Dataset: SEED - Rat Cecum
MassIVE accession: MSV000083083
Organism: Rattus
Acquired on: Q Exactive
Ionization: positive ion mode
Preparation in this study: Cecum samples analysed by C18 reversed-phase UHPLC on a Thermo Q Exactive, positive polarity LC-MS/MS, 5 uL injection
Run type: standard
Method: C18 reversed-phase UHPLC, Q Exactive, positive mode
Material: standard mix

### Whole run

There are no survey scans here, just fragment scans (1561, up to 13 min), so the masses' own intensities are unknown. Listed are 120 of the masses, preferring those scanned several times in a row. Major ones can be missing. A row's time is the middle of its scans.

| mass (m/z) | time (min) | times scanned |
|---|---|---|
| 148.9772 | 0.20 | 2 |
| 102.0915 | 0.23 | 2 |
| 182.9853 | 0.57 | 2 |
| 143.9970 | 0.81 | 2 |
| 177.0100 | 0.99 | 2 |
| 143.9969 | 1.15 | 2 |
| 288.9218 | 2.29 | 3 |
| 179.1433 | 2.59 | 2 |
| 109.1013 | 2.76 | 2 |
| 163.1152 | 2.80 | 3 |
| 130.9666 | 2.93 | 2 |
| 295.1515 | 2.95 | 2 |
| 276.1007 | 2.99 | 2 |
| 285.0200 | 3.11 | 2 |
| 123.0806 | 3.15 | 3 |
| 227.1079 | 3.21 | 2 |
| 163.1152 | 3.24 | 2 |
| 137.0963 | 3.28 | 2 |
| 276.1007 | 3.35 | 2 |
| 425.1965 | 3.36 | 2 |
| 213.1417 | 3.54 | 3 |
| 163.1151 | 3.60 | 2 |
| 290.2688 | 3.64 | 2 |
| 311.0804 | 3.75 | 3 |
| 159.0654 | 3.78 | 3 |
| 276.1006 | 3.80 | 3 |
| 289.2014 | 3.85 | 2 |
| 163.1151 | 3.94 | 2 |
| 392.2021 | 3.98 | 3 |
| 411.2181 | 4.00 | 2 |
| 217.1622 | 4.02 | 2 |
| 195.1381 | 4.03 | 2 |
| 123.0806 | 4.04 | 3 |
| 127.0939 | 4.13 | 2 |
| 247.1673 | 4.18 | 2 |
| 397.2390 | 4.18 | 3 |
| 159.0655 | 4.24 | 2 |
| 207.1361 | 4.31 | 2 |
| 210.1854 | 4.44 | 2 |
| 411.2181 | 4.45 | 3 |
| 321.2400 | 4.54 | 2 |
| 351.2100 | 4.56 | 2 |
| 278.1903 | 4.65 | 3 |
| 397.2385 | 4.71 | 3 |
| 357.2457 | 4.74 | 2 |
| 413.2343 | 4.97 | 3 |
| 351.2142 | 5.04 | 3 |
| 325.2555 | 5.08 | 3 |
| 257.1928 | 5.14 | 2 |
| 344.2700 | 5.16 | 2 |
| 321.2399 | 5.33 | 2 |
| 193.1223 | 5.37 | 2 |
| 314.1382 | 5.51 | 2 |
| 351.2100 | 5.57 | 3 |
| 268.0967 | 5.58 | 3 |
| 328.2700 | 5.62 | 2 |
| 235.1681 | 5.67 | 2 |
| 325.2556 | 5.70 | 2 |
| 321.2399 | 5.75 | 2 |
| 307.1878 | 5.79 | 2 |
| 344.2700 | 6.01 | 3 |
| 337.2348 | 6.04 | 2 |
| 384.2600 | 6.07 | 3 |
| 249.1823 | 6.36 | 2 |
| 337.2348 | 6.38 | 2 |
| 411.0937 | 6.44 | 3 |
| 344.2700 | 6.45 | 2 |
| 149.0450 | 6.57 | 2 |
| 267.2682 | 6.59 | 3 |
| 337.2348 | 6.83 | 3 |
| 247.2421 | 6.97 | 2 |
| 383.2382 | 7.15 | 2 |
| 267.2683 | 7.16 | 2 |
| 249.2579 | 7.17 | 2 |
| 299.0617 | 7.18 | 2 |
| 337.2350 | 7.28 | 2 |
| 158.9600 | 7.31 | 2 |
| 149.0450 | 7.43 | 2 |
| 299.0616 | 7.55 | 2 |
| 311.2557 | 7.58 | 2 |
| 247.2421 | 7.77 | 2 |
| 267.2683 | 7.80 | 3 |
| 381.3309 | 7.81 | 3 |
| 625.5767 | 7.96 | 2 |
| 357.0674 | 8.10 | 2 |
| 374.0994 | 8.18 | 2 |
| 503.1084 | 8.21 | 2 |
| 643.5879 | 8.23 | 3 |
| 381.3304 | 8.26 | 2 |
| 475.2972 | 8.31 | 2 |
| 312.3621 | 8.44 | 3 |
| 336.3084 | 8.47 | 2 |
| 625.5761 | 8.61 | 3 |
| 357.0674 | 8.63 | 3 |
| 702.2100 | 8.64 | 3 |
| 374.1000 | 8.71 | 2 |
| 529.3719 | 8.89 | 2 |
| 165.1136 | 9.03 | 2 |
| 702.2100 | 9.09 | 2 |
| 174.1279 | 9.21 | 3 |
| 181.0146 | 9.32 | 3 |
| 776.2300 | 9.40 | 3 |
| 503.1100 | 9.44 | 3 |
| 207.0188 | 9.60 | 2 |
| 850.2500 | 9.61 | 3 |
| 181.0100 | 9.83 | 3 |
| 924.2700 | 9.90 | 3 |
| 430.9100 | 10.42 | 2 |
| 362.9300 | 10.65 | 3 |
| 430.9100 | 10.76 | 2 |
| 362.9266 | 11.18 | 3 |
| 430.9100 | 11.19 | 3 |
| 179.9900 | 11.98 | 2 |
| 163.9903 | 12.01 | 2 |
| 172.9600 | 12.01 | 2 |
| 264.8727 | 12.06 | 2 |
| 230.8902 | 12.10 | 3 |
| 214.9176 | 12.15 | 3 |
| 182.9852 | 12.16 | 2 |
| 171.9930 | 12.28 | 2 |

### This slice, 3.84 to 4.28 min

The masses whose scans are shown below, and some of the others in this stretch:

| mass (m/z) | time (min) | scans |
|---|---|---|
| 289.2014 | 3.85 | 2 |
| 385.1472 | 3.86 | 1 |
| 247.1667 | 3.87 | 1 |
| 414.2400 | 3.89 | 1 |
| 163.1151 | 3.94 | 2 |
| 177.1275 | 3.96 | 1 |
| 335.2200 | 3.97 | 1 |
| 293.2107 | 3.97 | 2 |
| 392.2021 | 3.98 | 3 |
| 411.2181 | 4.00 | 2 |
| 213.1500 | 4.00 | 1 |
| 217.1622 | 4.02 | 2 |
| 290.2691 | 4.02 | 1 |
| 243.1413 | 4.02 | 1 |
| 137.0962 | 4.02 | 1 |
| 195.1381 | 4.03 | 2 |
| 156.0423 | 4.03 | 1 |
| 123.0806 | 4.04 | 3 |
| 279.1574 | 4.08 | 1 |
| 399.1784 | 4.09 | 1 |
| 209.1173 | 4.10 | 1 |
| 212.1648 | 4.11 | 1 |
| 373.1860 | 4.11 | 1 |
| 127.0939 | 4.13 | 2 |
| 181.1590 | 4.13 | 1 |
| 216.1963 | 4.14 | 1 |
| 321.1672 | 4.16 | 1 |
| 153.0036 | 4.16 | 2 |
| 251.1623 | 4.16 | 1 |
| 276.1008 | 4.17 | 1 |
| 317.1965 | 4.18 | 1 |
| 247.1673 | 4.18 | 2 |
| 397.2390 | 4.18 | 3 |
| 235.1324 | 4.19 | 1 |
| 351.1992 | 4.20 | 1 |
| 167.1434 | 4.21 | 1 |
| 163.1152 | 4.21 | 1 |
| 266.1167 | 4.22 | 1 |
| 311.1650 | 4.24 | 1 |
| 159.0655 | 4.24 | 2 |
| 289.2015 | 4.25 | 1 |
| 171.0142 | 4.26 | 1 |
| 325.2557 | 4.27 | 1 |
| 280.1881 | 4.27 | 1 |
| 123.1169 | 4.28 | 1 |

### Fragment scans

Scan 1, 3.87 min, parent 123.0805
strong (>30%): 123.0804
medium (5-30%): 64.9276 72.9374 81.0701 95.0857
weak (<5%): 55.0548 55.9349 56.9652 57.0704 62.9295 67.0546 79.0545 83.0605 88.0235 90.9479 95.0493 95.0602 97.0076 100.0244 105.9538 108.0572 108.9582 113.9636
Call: C8H11O+; most likely C8H10O as [M+H]+. No structure assigned.
Structure candidates for C8H10O [M+H]+, most likely first:
2-Methylbenzyl alcohol, Cc1ccccc1CO: 5%
3-methylbenzyl alcohol, Cc1cccc(CO)c1: 4%
4-Ethylphenol, CCc1ccc(O)cc1: 4%
1-Phenylethanol, CC(O)c1ccccc1: 4%
4-Methylbenzyl alcohol, Cc1ccc(CO)cc1: 3%
other: 80%
Annotated peaks:
123.0804: precursor
95.0857: C7H11+ loss of CO
95.0493: C6H7O+ loss of C2H4
81.0701: C6H9+ loss of C2H2O
79.0545: C6H7+ loss of C2H4O
67.0546: C5H7+ loss of C3H4O

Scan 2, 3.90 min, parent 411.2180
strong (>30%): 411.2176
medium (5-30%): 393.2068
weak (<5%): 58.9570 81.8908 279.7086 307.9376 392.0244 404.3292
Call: Losses from the precursor: H2O to 393.2068. Candidate ion formulas, none certain: C25H31O5+ 0.51; C26H27N4O+ 0.10. Top candidate: [M+H]+ of C25H30O5.

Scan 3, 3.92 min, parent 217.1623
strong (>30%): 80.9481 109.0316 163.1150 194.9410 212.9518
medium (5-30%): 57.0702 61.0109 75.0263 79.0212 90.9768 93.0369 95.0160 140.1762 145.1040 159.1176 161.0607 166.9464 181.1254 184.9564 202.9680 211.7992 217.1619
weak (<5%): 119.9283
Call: Small ions: 57.0702 C4H9+.

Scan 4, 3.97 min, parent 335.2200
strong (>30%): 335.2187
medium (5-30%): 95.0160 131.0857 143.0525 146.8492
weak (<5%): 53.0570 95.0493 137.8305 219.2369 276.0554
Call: Small ions: 131.0857 C10H11+, 95.0493 C6H7O+.

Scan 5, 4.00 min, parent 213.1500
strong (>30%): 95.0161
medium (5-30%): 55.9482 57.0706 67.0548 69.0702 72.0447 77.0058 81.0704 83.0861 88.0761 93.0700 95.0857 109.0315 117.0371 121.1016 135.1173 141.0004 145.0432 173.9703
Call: Small ions: 135.1173 C10H15+, 121.1016 C9H13+, 95.0857 C7H11+, 93.0700 C7H9+, 83.0861 C6H11+, 81.0704 C6H9+, 69.0702 C5H9+, 67.0548 C5H7+, 57.0706 C4H9+.

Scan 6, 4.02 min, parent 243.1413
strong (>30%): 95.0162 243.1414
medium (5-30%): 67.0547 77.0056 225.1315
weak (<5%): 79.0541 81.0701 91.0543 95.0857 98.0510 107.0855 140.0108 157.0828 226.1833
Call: Ion formula probably C13H23O2S+.
Annotated peaks:
243.1414: precursor
225.1315: C13H21OS+ loss of H2O
107.0855: C8H11+
95.0857: C7H11+
95.0162: C2H7O2S+
91.0543: C7H7+
81.0701: C6H9+
79.0541: C6H7+
77.0056: C2H5OS+
67.0547: C5H7+

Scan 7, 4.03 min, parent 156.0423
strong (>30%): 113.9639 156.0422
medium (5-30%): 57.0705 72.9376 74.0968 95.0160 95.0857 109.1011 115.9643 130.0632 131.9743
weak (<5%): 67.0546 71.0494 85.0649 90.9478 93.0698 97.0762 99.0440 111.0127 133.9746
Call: Unknown.

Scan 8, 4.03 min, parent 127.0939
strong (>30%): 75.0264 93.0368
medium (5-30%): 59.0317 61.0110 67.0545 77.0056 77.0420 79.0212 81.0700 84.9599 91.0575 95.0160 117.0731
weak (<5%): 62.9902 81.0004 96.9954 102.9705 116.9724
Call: Not annotated.

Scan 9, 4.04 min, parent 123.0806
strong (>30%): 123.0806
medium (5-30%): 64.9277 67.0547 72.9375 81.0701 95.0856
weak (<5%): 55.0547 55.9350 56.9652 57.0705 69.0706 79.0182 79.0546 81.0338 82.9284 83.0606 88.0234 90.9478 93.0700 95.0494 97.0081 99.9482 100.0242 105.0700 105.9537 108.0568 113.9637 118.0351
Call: The ion is C8H11O+. May be an in-source fragment.

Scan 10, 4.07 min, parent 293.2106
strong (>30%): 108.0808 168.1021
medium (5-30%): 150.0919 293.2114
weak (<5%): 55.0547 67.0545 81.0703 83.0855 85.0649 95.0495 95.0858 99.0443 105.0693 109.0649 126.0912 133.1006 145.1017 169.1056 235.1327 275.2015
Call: The ion is C18H29O3+. Some main peaks are unassigned, so the spectrum may be mixed.

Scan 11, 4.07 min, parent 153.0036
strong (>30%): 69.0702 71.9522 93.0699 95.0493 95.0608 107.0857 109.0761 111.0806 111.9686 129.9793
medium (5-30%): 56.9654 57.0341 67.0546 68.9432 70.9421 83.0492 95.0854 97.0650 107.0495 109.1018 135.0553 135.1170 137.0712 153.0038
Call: Unknown.

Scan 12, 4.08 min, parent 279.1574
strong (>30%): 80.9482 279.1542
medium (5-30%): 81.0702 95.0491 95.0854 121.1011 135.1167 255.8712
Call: Small ions: 135.1167 C10H15+, 121.1011 C9H13+, 95.0854 C7H11+, 95.0491 C6H7O+, 81.0702 C6H9+.

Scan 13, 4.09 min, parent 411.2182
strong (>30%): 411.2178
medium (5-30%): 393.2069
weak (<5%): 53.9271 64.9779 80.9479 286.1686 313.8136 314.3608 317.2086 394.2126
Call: Losses from the precursor: H2O to 393.2069. Candidate ion formulas, none certain: C23H28FN4O2+ 0.25.

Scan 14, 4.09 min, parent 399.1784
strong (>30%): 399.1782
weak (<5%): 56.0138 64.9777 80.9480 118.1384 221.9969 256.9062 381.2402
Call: Ion formula probably C21H28NaO6+. A better scan would help confirm this.

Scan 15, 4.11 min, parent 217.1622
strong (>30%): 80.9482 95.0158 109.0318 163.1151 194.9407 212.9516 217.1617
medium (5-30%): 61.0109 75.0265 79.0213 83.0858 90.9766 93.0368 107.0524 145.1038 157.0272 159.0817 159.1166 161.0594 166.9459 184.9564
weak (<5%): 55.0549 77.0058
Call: Small ions: 83.0858 C6H11+.

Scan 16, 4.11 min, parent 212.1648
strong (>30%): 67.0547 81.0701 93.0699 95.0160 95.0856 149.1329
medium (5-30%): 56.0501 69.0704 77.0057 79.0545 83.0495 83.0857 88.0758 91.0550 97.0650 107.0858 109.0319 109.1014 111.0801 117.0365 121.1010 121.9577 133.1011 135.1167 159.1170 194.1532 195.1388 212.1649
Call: Ion formula probably C12H22NO2+.
Annotated peaks:
212.1649: precursor
195.1388: C12H19O2+ loss of NH3
194.1532: C12H20NO+ loss of H2O
159.1170: C12H15+ loss of 2 H2O + NH3
149.1329: C11H17+ loss of CH5NO2
135.1167: C10H15+ loss of C2H7NO2
133.1011: C10H13+
121.1010: C9H13+ loss of C3H9NO2
111.0801: C7H11O+
109.1014: C8H13+
107.0858: C8H11+
97.0650: C6H9O+
95.0856: C7H11+
93.0699: C7H9+
91.0550: C7H7+
88.0758: C4H10NO+
83.0857: C6H11+
83.0495: C5H7O+
81.0701: C6H9+
79.0545: C6H7+
69.0704: C5H9+
67.0547: C5H7+
56.0501: C3H6N+

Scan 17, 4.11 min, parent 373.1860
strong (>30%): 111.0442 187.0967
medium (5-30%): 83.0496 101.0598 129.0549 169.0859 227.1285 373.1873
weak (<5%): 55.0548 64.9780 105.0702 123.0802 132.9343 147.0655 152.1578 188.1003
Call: The ion is C18H29O8+.
Annotated peaks:
373.1873: precursor
227.1285: C12H19O4+
187.0967: C9H15O4+
169.0859: C9H13O3+
129.0549: C6H9O3+
111.0442: C6H7O2+
101.0598: C5H9O2+
83.0496: C5H7O+
55.0548: C4H7+

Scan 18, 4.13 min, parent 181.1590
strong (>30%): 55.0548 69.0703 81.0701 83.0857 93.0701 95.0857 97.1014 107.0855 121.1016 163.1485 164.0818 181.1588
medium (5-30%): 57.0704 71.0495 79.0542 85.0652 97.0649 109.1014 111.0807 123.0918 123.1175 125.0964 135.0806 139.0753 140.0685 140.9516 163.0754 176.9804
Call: The ion is C12H21O+.
Annotated peaks:
181.1588: precursor
163.1485: C12H19+ loss of H2O
125.0964: C8H13O+ loss of C4H8
123.1175: C9H15+ loss of C3H6O
121.1016: C9H13+ loss of C3H8O
111.0807: C7H11O+ loss of C5H10
109.1014: C8H13+ loss of C4H8O
107.0855: C8H11+ loss of C4H10O
97.1014: C7H13+ loss of C5H8O
97.0649: C6H9O+ loss of C6H12
95.0857: C7H11+ loss of C5H10O
93.0701: C7H9+ loss of C5H12O
85.0652: C5H9O+ loss of C7H12
83.0857: C6H11+ loss of C6H10O
81.0701: C6H9+
79.0542: C6H7+
71.0495: C4H7O+
69.0703: C5H9+
57.0704: C4H9+
55.0548: C4H7+

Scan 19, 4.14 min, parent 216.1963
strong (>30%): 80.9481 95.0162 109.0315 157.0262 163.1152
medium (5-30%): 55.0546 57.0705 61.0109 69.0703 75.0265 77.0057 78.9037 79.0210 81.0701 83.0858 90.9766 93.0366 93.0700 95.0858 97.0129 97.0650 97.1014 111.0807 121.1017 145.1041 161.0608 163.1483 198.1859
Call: Ion formula probably C12H26NO2+. Some main peaks are unassigned, so the spectrum may be mixed.

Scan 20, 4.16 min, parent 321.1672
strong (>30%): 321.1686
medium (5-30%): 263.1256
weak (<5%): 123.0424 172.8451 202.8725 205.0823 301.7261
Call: Ion formula probably C16H26NaO5+.
Annotated peaks:
321.1686: precursor
263.1256: C13H20NaO4+ loss of C3H6O
123.0424: C5H8NaO2+

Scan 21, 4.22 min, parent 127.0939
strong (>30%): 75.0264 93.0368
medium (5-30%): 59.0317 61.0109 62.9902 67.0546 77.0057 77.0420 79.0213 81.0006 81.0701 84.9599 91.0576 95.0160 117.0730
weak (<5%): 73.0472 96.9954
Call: No confident match or formula.

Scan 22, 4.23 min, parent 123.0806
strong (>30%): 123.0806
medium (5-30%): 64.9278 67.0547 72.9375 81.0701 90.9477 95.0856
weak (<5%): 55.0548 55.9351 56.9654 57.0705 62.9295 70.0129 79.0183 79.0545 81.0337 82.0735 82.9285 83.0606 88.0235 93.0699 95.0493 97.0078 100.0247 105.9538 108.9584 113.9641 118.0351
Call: C8H11O+; most likely C8H10O as [M+H]+. No structure assigned.
Annotated peaks:
123.0806: precursor
95.0856: C7H11+ loss of CO
95.0493: C6H7O+ loss of C2H4
81.0701: C6H9+ loss of C2H2O
81.0337: C5H5O+ loss of C3H6
79.0545: C6H7+ loss of C2H4O
79.0183: C5H3O+ loss of C3H8
67.0547: C5H7+ loss of C3H4O

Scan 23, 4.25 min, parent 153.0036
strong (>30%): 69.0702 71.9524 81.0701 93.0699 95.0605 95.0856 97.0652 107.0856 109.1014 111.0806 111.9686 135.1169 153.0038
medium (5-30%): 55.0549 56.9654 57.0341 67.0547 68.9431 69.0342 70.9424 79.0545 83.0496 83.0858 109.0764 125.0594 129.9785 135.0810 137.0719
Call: Not annotated.

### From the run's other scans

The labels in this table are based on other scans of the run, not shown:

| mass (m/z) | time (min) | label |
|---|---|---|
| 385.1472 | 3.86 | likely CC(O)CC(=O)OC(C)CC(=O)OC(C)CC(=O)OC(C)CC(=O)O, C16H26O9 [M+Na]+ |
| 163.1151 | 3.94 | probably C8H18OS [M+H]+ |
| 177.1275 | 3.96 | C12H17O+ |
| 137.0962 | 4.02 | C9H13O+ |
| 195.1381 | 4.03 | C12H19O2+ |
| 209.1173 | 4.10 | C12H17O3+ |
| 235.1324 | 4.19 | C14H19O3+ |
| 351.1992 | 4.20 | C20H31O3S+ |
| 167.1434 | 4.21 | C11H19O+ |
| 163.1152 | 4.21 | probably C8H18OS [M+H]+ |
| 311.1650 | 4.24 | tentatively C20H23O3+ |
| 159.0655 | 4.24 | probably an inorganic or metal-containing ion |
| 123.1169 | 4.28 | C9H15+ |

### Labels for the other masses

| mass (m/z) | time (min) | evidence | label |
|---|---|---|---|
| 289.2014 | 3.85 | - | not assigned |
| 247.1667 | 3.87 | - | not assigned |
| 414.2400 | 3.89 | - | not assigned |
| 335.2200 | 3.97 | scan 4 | not assigned |
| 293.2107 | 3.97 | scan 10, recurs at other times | probably C18H29O3+ (the spectrum may be mixed) (perhaps background, or a peak's tail) |
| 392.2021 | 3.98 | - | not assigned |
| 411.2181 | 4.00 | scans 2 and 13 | not assigned |
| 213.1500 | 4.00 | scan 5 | not assigned |
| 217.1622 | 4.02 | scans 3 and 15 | not assigned |
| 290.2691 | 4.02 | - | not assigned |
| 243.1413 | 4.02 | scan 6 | tentatively C13H23O2S+ |
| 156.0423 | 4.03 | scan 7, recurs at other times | not assigned (perhaps background, or a peak's tail) |
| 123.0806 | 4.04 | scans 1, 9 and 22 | probably C8H10O [M+H]+ |
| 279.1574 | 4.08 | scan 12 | not assigned |
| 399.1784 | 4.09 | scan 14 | tentatively C21H28NaO6+ |
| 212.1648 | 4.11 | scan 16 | tentatively C12H22NO2+ |
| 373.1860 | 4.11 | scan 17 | C18H29O8+ |
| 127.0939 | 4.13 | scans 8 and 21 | not assigned |
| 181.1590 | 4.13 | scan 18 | C12H21O+ |
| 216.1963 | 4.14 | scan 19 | tentatively C12H26NO2+ (the spectrum may be mixed) |
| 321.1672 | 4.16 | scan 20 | tentatively C16H26NaO5+ |
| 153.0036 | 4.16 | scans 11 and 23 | not assigned |
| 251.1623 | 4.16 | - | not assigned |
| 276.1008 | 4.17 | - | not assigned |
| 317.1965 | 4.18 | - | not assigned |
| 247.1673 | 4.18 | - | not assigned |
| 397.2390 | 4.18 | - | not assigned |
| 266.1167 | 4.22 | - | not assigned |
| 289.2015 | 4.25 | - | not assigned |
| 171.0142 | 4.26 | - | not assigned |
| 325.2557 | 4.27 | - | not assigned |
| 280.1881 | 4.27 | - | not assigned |